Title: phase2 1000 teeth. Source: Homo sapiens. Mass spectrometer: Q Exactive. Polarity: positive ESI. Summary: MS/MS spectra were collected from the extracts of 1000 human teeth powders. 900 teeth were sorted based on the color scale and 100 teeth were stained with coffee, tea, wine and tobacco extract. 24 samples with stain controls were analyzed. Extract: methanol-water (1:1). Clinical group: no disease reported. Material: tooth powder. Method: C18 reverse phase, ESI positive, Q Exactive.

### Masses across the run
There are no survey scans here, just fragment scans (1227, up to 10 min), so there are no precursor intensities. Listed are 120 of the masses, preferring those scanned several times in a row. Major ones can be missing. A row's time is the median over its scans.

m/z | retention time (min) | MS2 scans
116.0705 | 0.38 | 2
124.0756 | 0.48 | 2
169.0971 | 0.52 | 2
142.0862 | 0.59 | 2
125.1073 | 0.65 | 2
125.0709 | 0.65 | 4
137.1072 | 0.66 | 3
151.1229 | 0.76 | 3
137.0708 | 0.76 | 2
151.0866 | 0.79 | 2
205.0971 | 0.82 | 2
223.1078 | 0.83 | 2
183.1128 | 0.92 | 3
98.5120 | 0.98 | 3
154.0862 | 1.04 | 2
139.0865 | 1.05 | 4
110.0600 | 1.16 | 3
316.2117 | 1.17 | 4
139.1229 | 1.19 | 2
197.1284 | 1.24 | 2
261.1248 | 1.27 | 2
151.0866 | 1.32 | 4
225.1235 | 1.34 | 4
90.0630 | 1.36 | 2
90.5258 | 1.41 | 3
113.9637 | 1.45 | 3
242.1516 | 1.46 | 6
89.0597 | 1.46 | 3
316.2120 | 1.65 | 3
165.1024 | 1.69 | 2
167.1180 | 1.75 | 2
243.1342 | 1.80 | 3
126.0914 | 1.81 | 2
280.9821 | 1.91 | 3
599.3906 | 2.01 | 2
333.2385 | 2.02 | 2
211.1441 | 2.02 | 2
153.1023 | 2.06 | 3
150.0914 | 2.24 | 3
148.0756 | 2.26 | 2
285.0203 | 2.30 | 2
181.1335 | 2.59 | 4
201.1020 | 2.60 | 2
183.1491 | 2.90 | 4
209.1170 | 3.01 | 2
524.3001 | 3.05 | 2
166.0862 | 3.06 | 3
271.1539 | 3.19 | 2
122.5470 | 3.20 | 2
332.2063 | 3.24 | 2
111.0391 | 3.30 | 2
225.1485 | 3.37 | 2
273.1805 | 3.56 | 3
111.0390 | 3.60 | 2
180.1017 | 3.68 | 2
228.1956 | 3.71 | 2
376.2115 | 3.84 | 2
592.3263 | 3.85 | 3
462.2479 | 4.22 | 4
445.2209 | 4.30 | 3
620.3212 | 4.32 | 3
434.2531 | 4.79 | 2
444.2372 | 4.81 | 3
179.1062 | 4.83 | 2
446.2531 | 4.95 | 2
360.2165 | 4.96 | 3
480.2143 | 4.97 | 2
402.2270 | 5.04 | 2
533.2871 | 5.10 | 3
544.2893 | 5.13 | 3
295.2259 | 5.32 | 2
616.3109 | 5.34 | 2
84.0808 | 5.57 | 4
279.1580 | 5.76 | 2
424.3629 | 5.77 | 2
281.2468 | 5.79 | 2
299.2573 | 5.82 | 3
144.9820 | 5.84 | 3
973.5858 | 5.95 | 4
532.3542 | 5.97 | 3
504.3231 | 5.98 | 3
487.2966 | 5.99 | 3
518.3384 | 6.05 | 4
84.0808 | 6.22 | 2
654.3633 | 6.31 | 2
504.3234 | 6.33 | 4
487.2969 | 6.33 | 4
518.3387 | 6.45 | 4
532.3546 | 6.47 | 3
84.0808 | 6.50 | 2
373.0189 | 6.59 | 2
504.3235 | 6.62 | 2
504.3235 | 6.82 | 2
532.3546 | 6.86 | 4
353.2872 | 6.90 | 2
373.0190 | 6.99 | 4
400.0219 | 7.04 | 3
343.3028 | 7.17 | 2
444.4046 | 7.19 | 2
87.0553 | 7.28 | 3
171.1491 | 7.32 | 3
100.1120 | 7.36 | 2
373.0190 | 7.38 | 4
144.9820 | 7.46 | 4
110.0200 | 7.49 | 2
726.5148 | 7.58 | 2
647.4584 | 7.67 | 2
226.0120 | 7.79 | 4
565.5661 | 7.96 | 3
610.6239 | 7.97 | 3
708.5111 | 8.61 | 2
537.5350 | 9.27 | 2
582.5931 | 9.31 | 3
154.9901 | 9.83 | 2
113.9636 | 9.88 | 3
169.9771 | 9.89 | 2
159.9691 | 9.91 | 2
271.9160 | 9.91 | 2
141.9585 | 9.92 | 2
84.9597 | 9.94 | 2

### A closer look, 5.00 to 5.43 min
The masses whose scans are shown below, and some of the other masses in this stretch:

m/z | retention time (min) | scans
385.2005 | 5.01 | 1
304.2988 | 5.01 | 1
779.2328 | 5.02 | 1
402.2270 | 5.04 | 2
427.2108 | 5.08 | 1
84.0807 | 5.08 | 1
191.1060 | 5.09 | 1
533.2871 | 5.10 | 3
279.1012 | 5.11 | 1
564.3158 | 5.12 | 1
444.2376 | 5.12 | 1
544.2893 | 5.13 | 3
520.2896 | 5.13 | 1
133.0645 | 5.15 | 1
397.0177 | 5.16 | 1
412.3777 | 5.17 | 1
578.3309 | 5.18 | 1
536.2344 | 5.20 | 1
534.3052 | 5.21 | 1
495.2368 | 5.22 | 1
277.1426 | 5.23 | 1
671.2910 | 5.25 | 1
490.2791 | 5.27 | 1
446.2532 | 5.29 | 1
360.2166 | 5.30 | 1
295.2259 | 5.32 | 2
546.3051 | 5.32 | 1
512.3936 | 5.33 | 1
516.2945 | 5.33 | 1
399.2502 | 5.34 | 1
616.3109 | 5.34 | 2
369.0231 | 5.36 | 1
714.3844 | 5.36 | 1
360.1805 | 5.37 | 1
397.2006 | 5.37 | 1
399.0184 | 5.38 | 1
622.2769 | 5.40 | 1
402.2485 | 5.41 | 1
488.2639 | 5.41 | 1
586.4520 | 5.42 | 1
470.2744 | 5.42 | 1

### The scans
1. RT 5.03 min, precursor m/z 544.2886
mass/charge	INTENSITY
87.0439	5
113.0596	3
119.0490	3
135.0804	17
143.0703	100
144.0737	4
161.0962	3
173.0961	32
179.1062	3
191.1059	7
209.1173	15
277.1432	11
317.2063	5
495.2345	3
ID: Likely formula C30H38O8 ([M+NH4]+, ion C30H42NO8+). Estimated probability 0.83.
Peak formulas, by exact mass:
- 277.1432 C16H21O4+
- 209.1173 C12H17O3+
- 191.1059 C12H15O2+
- 173.0961 C12H13O+
- 143.0703 C7H11O3+
- 135.0804 C9H11O+
- 87.0439 C4H7O2+

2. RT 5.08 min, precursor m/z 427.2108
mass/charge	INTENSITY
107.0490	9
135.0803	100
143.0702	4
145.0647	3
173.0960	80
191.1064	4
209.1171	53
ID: The ion is C25H31O6+. Estimated probability 0.98.
Peak formulas, by exact mass:
- 209.1171 C12H17O3+
- 173.0960 C12H13O+
- 143.0702 C7H11O3+
- 135.0803 C9H11O+
- 107.0490 C7H7O+

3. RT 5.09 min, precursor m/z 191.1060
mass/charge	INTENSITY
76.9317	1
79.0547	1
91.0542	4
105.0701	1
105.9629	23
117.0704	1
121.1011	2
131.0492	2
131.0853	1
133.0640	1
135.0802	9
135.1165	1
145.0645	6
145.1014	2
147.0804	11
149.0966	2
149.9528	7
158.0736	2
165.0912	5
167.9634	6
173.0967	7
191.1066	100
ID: The ion is C12H15O2+. Estimated probability 0.98.
Peak formulas, by exact mass:
- 191.1066 precursor
- 173.0967 C12H13O+ (H2O lost)
- 165.0912 C10H13O2+ (C2H2 lost)
- 149.0966 C10H13O+ (C2H2O lost)
- 147.0804 C10H11O+ (C2H4O lost)
- 145.1014 C11H13+ (CH2O2 lost)
- 145.0645 C10H9O+ (C2H6O lost)
- 135.1165 C10H15+ (C2O2 lost)
- 135.0802 C9H11O+ (C3H4O lost)
- 133.0640 C9H9O+ (C3H6O lost)
- 131.0853 C10H11+ (C2H4O2 lost)
- 131.0492 C9H7O+ (C3H8O lost)
- 121.1011 C9H13+ (C3H2O2 lost)
- 117.0704 C9H9+ (C3H6O2 lost)
- 105.0701 C8H9+ (C4H6O2 lost)
- 91.0542 C7H7+
- 79.0547 C6H7+

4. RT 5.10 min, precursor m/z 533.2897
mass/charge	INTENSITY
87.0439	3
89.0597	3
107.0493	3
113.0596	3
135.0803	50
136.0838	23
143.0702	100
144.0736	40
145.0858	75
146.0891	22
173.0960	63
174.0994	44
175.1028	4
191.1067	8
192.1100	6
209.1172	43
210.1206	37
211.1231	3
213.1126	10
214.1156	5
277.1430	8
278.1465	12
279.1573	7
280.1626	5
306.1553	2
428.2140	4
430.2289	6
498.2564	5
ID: Small ions: 145.0858 C7H13O3+, 143.0702 C7H11O3+, 135.0803 C9H11O+.

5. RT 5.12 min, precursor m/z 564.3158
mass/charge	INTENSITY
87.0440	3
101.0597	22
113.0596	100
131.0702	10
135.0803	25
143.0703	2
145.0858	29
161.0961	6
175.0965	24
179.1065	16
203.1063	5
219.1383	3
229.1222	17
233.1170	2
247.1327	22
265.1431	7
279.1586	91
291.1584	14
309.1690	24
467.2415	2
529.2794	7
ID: Likely formula C30H42O9 ([M+NH4]+, ion C30H46NO9+). Estimated probability 0.99.
Peak formulas, by exact mass:
- 529.2794 C30H41O8+ (H2O + NH3 lost)
- 309.1690 C17H25O5+
- 291.1584 C17H23O4+
- 279.1586 C16H23O4+
- 265.1431 C15H21O4+
- 247.1327 C15H19O3+
- 229.1222 C15H17O2+
- 203.1063 C13H15O2+
- 179.1065 C11H15O2+
- 175.0965 C8H15O4+
- 161.0961 C11H13O+
- 145.0858 C7H13O3+
- 135.0803 C9H11O+
- 131.0702 C6H11O3+
- 113.0596 C6H9O2+
- 101.0597 C5H9O2+

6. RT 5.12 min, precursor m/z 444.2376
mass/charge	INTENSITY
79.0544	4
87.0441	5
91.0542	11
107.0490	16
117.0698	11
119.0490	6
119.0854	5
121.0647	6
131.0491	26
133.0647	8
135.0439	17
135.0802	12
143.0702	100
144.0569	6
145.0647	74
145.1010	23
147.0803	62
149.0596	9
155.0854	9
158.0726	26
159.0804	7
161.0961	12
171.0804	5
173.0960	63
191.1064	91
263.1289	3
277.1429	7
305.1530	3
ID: [M+NH4]+ of C25H30O6; a weak lead is C=C(C)C(=O)OCC(O)COc1ccc(C(C)(C)c2ccc(OCC3CO3)cc2)cc1 or something close to it. Estimated probability 0.51.
Chance of each structure for C25H30O6 [M+NH4]+:
- C=C(C)C(=O)OCC(O)COc1ccc(C(C)(C)c2ccc(OCC3CO3)cc2)cc1: 18%
- none of these: 82%
Peak formulas, by exact mass:
- 277.1429 C16H21O4+
- 191.1064 C12H15O2+
- 173.0960 C12H13O+
- 171.0804 C12H11O+
- 161.0961 C11H13O+
- 159.0804 C11H11O+
- 158.0726 C11H10O+•
- 155.0854 C12H11+
- 149.0596 C9H9O2+
- 147.0803 C10H11O+
- 145.1010 C11H13+
- 145.0647 C10H9O+
- 143.0702 C7H11O3+
- 135.0802 C9H11O+
- 135.0439 C8H7O2+
- 133.0647 C9H9O+
- 131.0491 C9H7O+
- 121.0647 C8H9O+
- 119.0854 C9H11+
- 119.0490 C8H7O+
- 117.0698 C9H9+
- 107.0490 C7H7O+
- 91.0542 C7H7+
- 87.0441 C4H7O2+

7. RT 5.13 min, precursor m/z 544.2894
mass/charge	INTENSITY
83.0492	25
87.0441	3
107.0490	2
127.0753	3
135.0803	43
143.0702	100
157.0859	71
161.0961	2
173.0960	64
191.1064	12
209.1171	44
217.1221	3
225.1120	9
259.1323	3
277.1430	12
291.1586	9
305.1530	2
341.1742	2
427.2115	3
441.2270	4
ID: Likely formula C30H38O8 ([M+NH4]+, ion C30H42NO8+). Estimated probability 1.00.
Chance of each structure for C30H38O8 [M+NH4]+:
- C=C(C)C(=O)OCC(O)COc1ccc(C(C)(C)c2ccc(OCC(O)COC(=O)C(=C)CC)cc2)cc1 (in silico): 13%
- none of these: 87%
Peak formulas, by exact mass:
- 291.1586 C17H23O4+
- 277.1430 C16H21O4+
- 225.1120 C12H17O4+
- 209.1171 C12H17O3+
- 191.1064 C12H15O2+
- 173.0960 C12H13O+
- 157.0859 C8H13O3+
- 143.0702 C7H11O3+
- 135.0803 C9H11O+
- 83.0492 C5H7O+

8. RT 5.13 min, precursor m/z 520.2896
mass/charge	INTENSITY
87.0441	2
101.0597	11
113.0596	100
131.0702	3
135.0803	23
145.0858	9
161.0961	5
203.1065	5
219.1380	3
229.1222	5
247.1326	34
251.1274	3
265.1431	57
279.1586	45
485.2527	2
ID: Likely formula C28H38O8 ([M+NH4]+, ion C28H42NO8+). Estimated probability 0.98. Class: Benzene and substituted derivatives.
Peak formulas, by exact mass:
- 279.1586 C16H23O4+
- 265.1431 C15H21O4+
- 247.1326 C15H19O3+
- 229.1222 C15H17O2+
- 203.1065 C13H15O2+
- 161.0961 C11H13O+
- 145.0858 C7H13O3+
- 135.0803 C9H11O+
- 113.0596 C6H9O2+
- 101.0597 C5H9O2+

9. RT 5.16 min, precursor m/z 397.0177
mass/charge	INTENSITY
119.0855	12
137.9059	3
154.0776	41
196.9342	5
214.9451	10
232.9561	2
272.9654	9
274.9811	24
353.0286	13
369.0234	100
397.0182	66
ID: Candidate ion formulas, none certain: C19H14BrN2O3+, score 0.33. Neutral losses: CO to 369.0234, CO2 to 353.0286. Small ions: 119.0855 C9H11+.

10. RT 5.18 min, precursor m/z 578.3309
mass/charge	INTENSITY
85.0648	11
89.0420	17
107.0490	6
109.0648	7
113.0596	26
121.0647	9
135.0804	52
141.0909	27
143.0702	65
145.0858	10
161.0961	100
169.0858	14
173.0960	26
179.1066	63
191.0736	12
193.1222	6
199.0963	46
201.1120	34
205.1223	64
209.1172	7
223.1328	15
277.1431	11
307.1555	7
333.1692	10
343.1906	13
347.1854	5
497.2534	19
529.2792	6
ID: Likely formula C31H44O9 ([M+NH4]+, ion C31H48NO9+). A better scan would help confirm this. Estimated probability 0.80.
Peak formulas, by exact mass:
- 529.2792 C30H41O8+
- 497.2534 C29H37O7+
- 347.1854 C20H27O5+
- 343.1906 C21H27O4+
- 333.1692 C19H25O5+
- 277.1431 C16H21O4+
- 223.1328 C13H19O3+
- 209.1172 C12H17O3+
- 205.1223 C13H17O2+
- 201.1120 C10H17O4+
- 199.0963 C10H15O4+
- 193.1222 C12H17O2+
- 191.0736 C14H9N+•
- 179.1066 C11H15O2+
- 173.0960 C12H13O+
- 169.0858 C9H13O3+
- 161.0961 C11H13O+
- 145.0858 C7H13O3+
- 143.0702 C7H11O3+
- 141.0909 C8H13O2+
- 135.0804 C9H11O+
- 121.0647 C8H9O+
- 113.0596 C6H9O2+
- 109.0648 C7H9O+
- 107.0490 C7H7O+
- 85.0648 C5H9O+

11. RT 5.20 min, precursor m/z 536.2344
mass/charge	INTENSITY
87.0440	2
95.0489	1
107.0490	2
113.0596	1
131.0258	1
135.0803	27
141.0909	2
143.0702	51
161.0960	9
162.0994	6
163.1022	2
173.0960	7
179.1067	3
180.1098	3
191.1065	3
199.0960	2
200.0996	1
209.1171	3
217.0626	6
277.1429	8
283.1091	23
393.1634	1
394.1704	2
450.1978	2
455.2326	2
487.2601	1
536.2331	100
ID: [M+Na]+ of C29H36O8; a weak lead is C=C(C)C(=O)OCC(O)COc1ccc(C(C)(C)c2ccc(OCC(O)COC(=O)C(=C)C)cc2)cc1 or something close to it. What was isolated is the M+1 isotope of that ion. Estimated probability 0.53.

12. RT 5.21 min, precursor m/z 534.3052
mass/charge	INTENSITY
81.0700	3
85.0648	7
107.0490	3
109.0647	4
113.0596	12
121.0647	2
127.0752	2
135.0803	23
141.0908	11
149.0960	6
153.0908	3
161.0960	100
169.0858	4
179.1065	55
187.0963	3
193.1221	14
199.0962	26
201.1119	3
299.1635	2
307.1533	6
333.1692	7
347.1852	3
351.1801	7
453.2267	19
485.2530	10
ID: Likely formula C29H40O8 ([M+NH4]+, ion C29H44NO8+). Estimated probability 0.99.
Peak formulas, by exact mass:
- 485.2530 C28H37O7+
- 453.2267 C27H33O6+
- 351.1801 C19H27O6+
- 333.1692 C19H25O5+
- 307.1533 C17H23O5+
- 199.0962 C10H15O4+
- 193.1221 C12H17O2+
- 179.1065 C11H15O2+
- 169.0858 C9H13O3+
- 161.0960 C11H13O+
- 149.0960 C10H13O+
- 141.0908 C8H13O2+
- 135.0803 C9H11O+
- 113.0596 C6H9O2+
- 109.0647 C7H9O+
- 85.0648 C5H9O+

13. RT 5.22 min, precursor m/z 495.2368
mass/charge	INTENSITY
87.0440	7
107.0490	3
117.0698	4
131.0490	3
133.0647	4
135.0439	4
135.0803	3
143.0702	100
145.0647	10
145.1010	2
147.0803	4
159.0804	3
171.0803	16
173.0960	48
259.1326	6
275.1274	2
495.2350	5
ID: The ion is C29H35O7+. Estimated probability 1.00.
Peak formulas, by exact mass:
- 495.2350 precursor
- 259.1326 C16H19O3+
- 173.0960 C12H13O+
- 171.0803 C12H11O+
- 145.0647 C10H9O+
- 143.0702 C7H11O3+
- 135.0439 C8H7O2+
- 87.0440 C4H7O2+

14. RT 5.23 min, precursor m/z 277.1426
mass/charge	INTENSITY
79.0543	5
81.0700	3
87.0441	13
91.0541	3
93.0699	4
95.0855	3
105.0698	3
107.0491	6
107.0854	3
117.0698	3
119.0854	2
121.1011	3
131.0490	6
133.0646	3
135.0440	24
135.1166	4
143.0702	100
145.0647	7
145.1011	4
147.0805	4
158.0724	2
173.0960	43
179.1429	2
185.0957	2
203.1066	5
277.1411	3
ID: Ion formula probably C16H21O4+. Estimated probability 0.53.
Chance of each structure for C16H20O4 [M+H]+:
- C=C(C)C(=O)OCC(O)COc1ccc2c(c1)C2CC: 8%
- C=CCc1ccccc1OCC(O)COC(=O)C(=C)C (in silico): 4%
- none of these: 88%
Peak formulas, by exact mass:
- 277.1411 precursor
- 203.1066 C13H15O2+ (C3H6O2 lost)
- 173.0960 C12H13O+
- 145.0647 C10H9O+
- 143.0702 C7H11O3+
- 135.0440 C8H7O2+
- 131.0490 C9H7O+
- 107.0491 C7H7O+
- 87.0441 C4H7O2+
- 79.0543 C6H7+

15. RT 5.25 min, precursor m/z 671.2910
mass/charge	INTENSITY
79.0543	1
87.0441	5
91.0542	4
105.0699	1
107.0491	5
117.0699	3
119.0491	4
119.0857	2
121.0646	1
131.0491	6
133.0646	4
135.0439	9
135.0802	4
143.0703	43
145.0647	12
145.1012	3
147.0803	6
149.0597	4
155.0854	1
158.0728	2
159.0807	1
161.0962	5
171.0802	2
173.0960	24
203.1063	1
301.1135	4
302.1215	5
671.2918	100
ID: Candidate ion formulas, none certain: C32H47O15+, score 0.81. Top candidate: [M+H]+ of C32H46O15. Under C32H47O15+: fragments: 301.1135 C10H21O10+, 173.0960 C12H13O+, 171.0802 C12H11O+, 161.0962 C11H13O+, 149.0597 C9H9O2+, 147.0803 C10H11O+, 145.1012 C11H13+, 145.0647 C10H9O+, 143.0703 C7H11O3+, 135.0802 C9H11O+, 135.0439 C8H7O2+, 133.0646 C9H9O+, 131.0491 C9H7O+, 119.0491 C8H7O+, 117.0699 C9H9+, 107.0491 C7H7O+, 91.0542 C7H7+, 87.0441 C4H7O2+.

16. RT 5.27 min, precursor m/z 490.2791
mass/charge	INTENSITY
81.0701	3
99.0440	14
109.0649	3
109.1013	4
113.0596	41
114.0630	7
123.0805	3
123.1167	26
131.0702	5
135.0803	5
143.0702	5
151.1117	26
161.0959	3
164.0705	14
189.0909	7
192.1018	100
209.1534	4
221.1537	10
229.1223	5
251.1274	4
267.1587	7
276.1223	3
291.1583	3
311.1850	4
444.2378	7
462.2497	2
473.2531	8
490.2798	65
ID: Ion formula probably C27H40NO7+. Estimated probability 0.79.
Peak formulas, by exact mass:
- 490.2798 precursor
- 473.2531 C27H37O7+ (NH3 lost)
- 444.2378 C25H34NO6+ (C2H6O lost)
- 267.1587 C15H23O4+
- 251.1274 C14H19O4+
- 229.1223 C15H17O2+
- 221.1537 C14H21O2+
- 192.1018 C11H14NO2+
- 189.0909 C12H13O2+
- 164.0705 C9H10NO2+
- 151.1117 C10H15O+
- 143.0702 C7H11O3+
- 135.0803 C9H11O+
- 131.0702 C6H11O3+
- 123.1167 C9H15+
- 113.0596 C6H9O2+
- 99.0440 C5H7O2+

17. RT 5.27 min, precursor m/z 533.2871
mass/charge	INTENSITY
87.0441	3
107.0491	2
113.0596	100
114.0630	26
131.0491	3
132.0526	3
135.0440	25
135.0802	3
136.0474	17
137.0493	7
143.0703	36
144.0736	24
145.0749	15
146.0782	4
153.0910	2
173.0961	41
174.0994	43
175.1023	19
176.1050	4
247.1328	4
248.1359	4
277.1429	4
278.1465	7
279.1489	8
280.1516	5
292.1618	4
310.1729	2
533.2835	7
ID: Small ions: 143.0703 C7H11O3+, 113.0596 C6H9O2+.

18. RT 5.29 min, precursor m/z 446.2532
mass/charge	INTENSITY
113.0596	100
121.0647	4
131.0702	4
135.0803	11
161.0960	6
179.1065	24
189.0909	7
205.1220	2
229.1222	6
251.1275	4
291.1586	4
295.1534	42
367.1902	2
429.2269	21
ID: [M+NH4]+ of C25H32O6; a weak lead is C=C(C)C(=O)OCCOCCOc1ccc(C(C)(C)c2ccc(OCCO)cc2)cc1 or something close to it. Estimated probability 0.52.
Chance of each structure for C25H32O6 [M+NH4]+:
- C=C(C)C(=O)OCCOCCOc1ccc(C(C)(C)c2ccc(OCCO)cc2)cc1: 36%
- none of these: 64%
Peak formulas, by exact mass:
- 429.2269 C25H33O6+ (NH3 lost)
- 295.1534 C16H23O5+
- 229.1222 C15H17O2+
- 189.0909 C12H13O2+
- 179.1065 C11H15O2+
- 161.0960 C11H13O+
- 135.0803 C9H11O+
- 113.0596 C6H9O2+

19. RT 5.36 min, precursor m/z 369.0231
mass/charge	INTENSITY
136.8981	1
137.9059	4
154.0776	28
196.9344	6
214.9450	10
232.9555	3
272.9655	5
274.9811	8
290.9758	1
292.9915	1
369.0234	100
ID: Reads as inorganic or metal-containing ion. Estimated probability 0.80.

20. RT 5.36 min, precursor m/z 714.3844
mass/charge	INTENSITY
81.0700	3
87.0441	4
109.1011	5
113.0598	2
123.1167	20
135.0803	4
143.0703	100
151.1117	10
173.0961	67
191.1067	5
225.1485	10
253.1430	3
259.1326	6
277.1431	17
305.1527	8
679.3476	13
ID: Candidate ion formulas, none certain: C39H56NO11+, score 0.53. Under C39H56NO11+: assigned product ions: 679.3476 C39H51O10+, 305.1527 C21H21O2+, 277.1431 C16H21O4+, 259.1326 C16H19O3+, 225.1485 C13H21O3+, 191.1067 C12H15O2+, 173.0961 C12H13O+, 151.1117 C10H15O+, 143.0703 C7H11O3+, 123.1167 C9H15+, 109.1011 C8H13+. Neutral losses: H2O + NH3 to 679.3476.

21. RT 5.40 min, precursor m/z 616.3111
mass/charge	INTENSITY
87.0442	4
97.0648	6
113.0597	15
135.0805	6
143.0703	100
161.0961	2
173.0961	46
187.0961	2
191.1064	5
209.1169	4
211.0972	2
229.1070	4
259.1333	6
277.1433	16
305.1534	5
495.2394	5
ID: Likely formula C33H42O10 ([M+NH4]+, ion C33H46NO10+). Estimated probability 0.95. Class: Benzene and substituted derivatives.
Peak formulas, by exact mass:
- 495.2394 C29H35O7+
- 305.1534 C21H21O2+
- 277.1433 C16H21O4+
- 259.1333 C16H19O3+
- 191.1064 C12H15O2+
- 173.0961 C12H13O+
- 143.0703 C7H11O3+
- 135.0805 C9H11O+
- 113.0597 C6H9O2+
- 97.0648 C6H9O+

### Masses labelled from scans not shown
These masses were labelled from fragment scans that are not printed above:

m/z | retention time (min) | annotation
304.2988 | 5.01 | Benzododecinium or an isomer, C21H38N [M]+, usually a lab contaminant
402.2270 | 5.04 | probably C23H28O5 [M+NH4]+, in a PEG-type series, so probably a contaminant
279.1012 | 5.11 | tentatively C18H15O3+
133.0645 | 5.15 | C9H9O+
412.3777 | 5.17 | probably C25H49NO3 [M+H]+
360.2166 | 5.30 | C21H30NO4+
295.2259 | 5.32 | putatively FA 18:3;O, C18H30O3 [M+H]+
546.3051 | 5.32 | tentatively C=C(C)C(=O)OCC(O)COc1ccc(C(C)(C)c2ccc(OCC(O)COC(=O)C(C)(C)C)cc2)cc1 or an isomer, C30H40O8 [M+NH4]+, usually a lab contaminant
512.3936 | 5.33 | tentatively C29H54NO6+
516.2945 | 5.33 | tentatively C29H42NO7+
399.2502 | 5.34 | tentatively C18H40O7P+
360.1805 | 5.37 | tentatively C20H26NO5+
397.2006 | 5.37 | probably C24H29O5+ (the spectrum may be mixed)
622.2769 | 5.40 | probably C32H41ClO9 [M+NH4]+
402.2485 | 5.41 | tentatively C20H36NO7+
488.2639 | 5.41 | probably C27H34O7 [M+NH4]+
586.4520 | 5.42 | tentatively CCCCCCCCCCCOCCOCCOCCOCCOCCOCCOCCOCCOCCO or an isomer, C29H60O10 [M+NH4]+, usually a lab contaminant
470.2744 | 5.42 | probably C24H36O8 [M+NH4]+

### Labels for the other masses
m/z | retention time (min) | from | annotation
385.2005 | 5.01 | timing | probably [M+H]+ of the molecule that gives 402.2270 (C23H28O5), in a PEG-type series, so probably a contaminant
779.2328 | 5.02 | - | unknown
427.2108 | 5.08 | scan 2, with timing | probably [M+H]+ of the molecule that gives 444.2376 (C25H30O6)
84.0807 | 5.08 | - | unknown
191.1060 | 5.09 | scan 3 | C12H15O2+
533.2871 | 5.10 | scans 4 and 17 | unknown
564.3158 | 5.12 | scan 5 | probably C30H42O9 [M+NH4]+
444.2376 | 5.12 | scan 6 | tentatively C=C(C)C(=O)OCC(O)COc1ccc(C(C)(C)c2ccc(OCC3CO3)cc2)cc1 or an isomer, C25H30O6 [M+NH4]+
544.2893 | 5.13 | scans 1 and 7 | probably C30H38O8 [M+NH4]+
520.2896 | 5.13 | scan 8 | probably C28H38O8 [M+NH4]+
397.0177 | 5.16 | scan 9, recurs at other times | unknown (perhaps background, or a peak's tail)
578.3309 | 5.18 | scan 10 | probably C31H44O9 [M+NH4]+, in a PEG-type series, so probably a contaminant
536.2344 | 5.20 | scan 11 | perhaps an isotope peak of C29H36NaO8+
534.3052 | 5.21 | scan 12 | probably C29H40O8 [M+NH4]+, in a PEG-type series, so probably a contaminant
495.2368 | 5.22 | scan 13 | C29H35O7+
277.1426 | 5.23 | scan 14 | tentatively C16H21O4+
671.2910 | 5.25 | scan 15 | unknown
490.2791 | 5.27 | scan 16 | tentatively C27H40NO7+, in a PEG-type series, so probably a contaminant
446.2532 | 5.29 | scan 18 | tentatively C=C(C)C(=O)OCCOCCOc1ccc(C(C)(C)c2ccc(OCCO)cc2)cc1 or an isomer, C25H32O6 [M+NH4]+, though it lies in a PEG-type series
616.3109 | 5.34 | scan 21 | probably C33H42O10 [M+NH4]+
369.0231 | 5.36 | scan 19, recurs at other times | probably an inorganic or metal-containing ion (perhaps background, or a peak's tail)
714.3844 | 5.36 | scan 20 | unknown
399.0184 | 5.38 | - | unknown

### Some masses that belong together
- At 5.04 min, 2 masses probably come from one molecule, C23H28O5, in a PEG-type series, so probably a contaminant: 402.2270 [M+NH4]+ and 385.2005 [M+H]+.
- At 5.12 min, 2 masses probably come from one molecule, tentatively C=C(C)C(=O)OCC(O)COc1ccc(C(C)(C)c2ccc(OCC3CO3)cc2)cc1 or an isomer (C25H30O6): 444.2376 [M+NH4]+ and 427.2108 [M+H]+.